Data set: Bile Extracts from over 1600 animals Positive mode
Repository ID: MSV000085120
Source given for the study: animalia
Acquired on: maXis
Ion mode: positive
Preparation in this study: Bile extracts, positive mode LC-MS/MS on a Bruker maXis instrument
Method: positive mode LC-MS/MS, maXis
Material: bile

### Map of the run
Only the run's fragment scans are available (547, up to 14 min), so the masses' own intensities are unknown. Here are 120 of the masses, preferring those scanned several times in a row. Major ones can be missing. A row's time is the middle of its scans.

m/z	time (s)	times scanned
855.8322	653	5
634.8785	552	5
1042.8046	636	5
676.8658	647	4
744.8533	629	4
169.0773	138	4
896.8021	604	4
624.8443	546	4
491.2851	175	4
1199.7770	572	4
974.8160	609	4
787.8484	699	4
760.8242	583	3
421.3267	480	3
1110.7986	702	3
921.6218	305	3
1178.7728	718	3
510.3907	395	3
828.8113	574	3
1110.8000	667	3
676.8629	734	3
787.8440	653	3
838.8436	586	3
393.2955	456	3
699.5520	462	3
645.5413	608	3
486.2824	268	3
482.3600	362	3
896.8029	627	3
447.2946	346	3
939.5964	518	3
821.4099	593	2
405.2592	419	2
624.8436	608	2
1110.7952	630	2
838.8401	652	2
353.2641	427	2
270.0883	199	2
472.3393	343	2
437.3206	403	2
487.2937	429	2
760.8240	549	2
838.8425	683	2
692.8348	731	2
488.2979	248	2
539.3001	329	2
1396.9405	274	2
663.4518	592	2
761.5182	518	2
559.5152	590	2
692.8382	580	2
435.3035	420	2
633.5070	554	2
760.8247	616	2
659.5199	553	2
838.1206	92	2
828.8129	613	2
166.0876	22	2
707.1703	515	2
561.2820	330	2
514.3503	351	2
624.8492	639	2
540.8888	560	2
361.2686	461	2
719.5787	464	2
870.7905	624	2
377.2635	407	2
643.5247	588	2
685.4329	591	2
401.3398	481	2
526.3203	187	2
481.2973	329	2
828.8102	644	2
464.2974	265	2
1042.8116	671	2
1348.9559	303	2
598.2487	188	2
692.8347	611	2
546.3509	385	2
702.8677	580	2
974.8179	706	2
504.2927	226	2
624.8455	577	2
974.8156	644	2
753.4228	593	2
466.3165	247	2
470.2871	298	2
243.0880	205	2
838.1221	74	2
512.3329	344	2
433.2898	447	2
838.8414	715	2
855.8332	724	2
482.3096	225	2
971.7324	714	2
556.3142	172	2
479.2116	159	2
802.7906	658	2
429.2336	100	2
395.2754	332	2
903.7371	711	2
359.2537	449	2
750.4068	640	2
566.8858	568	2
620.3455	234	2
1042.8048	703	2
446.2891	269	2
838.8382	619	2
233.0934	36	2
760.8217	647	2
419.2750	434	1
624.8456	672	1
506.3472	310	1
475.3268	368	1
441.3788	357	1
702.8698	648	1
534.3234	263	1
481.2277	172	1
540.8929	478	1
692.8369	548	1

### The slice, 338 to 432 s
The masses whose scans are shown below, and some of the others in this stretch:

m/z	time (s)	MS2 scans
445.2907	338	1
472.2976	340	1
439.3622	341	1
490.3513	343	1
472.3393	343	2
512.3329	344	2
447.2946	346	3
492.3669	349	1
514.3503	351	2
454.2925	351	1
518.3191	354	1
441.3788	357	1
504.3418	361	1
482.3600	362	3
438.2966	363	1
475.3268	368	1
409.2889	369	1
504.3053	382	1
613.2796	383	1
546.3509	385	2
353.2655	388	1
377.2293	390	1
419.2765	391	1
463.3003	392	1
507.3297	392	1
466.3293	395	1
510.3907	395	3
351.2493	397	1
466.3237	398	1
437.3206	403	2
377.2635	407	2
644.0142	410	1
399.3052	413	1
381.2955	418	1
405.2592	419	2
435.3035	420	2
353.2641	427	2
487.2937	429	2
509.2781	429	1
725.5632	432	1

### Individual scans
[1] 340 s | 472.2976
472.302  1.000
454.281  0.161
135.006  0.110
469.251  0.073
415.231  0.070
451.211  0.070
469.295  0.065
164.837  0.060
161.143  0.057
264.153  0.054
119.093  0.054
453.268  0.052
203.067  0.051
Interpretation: Tentative composition C26H43NNaO5+. A better scan would help confirm this.

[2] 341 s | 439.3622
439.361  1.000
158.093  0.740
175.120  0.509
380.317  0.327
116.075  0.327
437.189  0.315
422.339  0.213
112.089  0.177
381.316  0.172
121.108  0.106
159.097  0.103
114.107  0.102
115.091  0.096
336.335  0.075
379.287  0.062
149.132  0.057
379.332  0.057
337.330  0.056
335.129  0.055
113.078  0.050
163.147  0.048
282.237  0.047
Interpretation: Tentative: FA 18:1 amide of arginine (C24H46N4O3, [M+H]+). Double-bond position and branching are not determined.
Fragment ions:
- 422.339: C24H44N3O3+ (loss of NH3)
- 381.316: C22H41N2O3+ (loss of C2H6N2)
- 380.317: C23H42NO3+ (loss of CH5N3)
- 379.332: C23H43N2O2+ (loss of CH4N2O)
- 175.120: C6H15N4O2+
- 158.093: C6H12N3O2+
- 149.132: C11H17+

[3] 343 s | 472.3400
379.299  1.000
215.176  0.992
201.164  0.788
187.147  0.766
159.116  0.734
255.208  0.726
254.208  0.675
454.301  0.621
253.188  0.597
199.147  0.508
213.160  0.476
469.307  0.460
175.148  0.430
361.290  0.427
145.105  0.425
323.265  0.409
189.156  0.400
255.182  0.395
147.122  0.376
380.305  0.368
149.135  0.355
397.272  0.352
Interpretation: Tentative composition C29H46NO4+.

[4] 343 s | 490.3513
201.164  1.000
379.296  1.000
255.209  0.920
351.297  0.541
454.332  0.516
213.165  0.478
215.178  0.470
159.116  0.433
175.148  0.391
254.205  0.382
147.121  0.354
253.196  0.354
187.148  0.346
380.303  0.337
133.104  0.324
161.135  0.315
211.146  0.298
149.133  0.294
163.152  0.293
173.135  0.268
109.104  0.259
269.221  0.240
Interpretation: The ion is C29H48NO5+. Another ion of the same compound would help confirm this.
Fragment ions:
- 454.332: C29H44NO3+ (loss of 2 H2O)
- 253.196: C19H25+
- 215.178: C16H23+
- 213.165: C16H21+
- 201.164: C15H21+
- 187.148: C14H19+
- 175.148: C13H19+
- 173.135: C13H17+
- 159.116: C12H15+
- 149.133: C11H17+

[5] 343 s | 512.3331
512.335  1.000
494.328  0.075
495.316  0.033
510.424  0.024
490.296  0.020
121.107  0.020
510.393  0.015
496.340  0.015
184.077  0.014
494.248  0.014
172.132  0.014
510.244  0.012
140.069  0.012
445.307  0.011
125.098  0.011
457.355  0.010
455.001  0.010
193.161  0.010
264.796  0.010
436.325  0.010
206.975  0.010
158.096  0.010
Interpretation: Tentative composition C29H47NNaO5+. Another ion of the same compound would help confirm this.
Fragment ions:
- 512.335: C29H47NNaO5+ (precursor)
- 495.316: C29H44NaO5+ (loss of NH3)
- 494.328: C29H45NNaO4+ (loss of H2O)
- 193.161: C13H21O+
- 184.077: C12H10NO+
- 140.069: C5H11NNaO2+
- 125.098: C8H13O+

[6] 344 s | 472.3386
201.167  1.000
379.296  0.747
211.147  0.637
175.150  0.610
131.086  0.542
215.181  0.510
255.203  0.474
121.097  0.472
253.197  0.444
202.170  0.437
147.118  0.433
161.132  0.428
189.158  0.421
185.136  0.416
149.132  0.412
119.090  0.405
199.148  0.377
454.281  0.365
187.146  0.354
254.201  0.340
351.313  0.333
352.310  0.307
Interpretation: Tentative composition C29H46NO4+. A better scan would help confirm this.

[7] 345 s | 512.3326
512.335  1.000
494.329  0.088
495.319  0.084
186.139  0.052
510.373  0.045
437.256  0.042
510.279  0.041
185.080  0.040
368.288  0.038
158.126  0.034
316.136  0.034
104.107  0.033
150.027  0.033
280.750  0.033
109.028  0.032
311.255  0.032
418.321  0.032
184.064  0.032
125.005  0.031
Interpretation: Tentative composition C29H47NNaO5+. Another ion of the same compound would help confirm this.

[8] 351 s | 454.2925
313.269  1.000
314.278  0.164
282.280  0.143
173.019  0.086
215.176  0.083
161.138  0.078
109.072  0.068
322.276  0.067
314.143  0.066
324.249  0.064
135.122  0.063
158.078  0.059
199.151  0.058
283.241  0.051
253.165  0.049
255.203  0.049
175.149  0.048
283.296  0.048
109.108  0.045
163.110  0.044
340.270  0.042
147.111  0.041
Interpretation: Tentatively the lipid LPE 16:0 (C21H44NO7P, [M+H]+).
Fragment ions:
- 322.276: C20H36NO2+
- 282.280: C18H36NO+ (loss of C3H9O6P)
- 175.149: C13H19+

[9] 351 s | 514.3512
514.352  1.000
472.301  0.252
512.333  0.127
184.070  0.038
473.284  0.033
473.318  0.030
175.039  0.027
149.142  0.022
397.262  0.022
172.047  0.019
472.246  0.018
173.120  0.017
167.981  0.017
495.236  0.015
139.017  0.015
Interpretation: Tentative composition C29H49NNaO5+. Another ion of the same compound would help confirm this.
Fragment ions:
- 514.352: C29H49NNaO5+ (precursor)
- 472.301: C26H43NNaO5+ (loss of C3H6)
- 173.120: C9H17O3+

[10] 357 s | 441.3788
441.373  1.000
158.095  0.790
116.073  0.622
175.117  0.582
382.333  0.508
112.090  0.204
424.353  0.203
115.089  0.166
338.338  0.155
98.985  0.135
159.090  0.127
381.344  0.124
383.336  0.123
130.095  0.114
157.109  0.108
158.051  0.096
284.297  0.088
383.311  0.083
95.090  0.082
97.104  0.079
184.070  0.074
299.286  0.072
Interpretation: Low-mass fragments fit 115.089 C5H11N2O+. No confident formula. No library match.

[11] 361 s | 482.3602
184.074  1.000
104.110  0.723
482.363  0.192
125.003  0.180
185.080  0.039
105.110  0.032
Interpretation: Probably LPC O-16:0, C24H52NO6P, as [M+H]+.
Fragment ions:
- 482.363: C24H53NO6P+ (precursor)
- 184.074: C5H15NO4P+

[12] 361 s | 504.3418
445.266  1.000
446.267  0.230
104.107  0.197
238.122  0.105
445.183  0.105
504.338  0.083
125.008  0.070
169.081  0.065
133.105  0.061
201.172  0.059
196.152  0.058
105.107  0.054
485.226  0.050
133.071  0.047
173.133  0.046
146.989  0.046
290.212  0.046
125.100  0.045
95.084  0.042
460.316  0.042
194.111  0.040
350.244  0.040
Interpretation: Appears at about the same time as scan 11, and the two masses fit one molecule, C24H52NO6P, as [M+H]+ there and [M+Na]+ here. The ion is then C24H52NNaO6P+.

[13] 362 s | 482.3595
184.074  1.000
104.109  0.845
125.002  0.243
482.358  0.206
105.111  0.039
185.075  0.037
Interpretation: Probably LPC O-16:0, C24H52NO6P, as [M+H]+.
Fragment ions:
- 482.358: C24H53NO6P+ (precursor)
- 184.074: C5H15NO4P+
- 125.002: C2H6O4P+

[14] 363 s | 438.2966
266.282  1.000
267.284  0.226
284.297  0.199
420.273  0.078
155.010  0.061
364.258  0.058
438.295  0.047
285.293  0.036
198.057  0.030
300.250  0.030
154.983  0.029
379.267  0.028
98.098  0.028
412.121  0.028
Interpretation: The ion is C21H45NO6P+. A better scan would help confirm this.

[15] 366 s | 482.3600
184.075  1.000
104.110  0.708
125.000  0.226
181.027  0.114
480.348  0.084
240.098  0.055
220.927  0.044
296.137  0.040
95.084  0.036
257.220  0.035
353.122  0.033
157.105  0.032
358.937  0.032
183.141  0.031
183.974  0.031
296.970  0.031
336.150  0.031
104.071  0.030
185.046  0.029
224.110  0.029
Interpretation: Probably LPC O-16:0, C24H52NO6P, as [M+H]+.
Fragment ions:
- 184.075: C5H15NO4P+
- 181.027: C5H10O5P+
- 125.000: C2H6O4P+

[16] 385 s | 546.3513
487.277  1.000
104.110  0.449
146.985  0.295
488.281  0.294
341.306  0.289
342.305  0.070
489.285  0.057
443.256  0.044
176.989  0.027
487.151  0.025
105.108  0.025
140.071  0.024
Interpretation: The ion is C26H54NNaO7P+.

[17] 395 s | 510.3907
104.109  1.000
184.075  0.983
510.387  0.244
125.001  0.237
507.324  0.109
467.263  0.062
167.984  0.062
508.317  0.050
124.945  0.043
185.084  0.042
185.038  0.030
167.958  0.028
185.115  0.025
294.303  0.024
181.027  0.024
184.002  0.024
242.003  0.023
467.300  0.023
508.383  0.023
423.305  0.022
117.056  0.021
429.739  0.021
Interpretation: Probably LPC O-18:0, C26H56NO6P, as [M+H]+.
Fragment ions:
- 184.075: C5H15NO4P+
- 125.001: C2H6O4P+
- 104.109: C5H14NO+

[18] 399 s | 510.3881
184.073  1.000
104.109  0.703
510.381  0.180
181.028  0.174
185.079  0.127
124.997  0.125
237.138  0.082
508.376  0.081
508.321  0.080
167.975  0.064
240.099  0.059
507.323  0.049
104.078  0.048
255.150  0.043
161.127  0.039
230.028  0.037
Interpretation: Tentative: LPC O-18:0 (C26H56NO6P, [M+H]+). Branching and the place of the chain on the backbone are not determined.
Fragment ions:
- 240.099: C8H19NO5P+
- 184.073: C5H15NO4P+
- 104.109: C5H14NO+

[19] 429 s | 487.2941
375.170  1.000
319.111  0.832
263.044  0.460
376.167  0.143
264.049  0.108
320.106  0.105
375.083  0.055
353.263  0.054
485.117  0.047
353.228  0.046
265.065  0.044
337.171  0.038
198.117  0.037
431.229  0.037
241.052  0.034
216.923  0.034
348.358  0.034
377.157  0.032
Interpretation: Tentative composition C29H44O4P+. A better scan would help confirm this.

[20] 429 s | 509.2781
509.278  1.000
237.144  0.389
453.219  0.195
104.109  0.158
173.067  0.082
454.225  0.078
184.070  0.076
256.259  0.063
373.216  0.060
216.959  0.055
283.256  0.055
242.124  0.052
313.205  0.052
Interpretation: Tentative composition C29H43NaO4P+. Another ion of the same compound would help confirm this.

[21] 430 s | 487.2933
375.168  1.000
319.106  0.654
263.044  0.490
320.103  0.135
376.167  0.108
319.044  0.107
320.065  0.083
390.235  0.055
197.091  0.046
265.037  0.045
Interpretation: Tentative composition C29H44O4P+. A better scan would help confirm this. Some main peaks are unassigned, so the spectrum may be mixed.

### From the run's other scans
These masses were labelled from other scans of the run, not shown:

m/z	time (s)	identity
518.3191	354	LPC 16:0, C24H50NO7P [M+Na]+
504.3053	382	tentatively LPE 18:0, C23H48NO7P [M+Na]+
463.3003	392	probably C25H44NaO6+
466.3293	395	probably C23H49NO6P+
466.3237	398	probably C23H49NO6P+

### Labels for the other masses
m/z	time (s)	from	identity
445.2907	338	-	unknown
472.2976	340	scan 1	tentatively C26H43NNaO5+
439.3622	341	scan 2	tentatively FA 18:1 amide of arginine or an isomer, C24H46N4O3 [M+H]+
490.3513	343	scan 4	probably C29H48NO5+
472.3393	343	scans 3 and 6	tentatively C29H46NO4+
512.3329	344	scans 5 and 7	tentatively C29H47NNaO5+
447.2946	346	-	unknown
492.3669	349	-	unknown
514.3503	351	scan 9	tentatively C29H49NNaO5+
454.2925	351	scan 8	tentatively LPE 16:0, C21H44NO7P [M+H]+
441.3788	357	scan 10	unknown
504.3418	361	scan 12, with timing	probably [M+Na]+ of the molecule that gives 482.3600 (likely LPC O-16:0)
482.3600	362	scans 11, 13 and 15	likely LPC O-16:0, C24H52NO6P [M+H]+
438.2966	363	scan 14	probably C21H45NO6P+
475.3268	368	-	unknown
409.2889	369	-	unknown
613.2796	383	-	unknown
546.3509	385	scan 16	probably C26H54NNaO7P+
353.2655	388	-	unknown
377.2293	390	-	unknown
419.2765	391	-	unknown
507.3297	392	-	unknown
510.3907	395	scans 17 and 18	likely LPC O-18:0, C26H56NO6P [M+H]+
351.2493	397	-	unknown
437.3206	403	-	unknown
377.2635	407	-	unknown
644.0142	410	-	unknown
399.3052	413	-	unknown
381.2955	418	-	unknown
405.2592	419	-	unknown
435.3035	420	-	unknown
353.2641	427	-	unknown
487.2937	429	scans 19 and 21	tentatively C29H44O4P+
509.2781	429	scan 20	tentatively C29H43NaO4P+
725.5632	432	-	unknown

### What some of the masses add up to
- At 362 s, 2 masses probably come from one molecule, likely LPC O-16:0 (C24H52NO6P): 482.3600 [M+H]+ and 504.3418 [M+Na]+.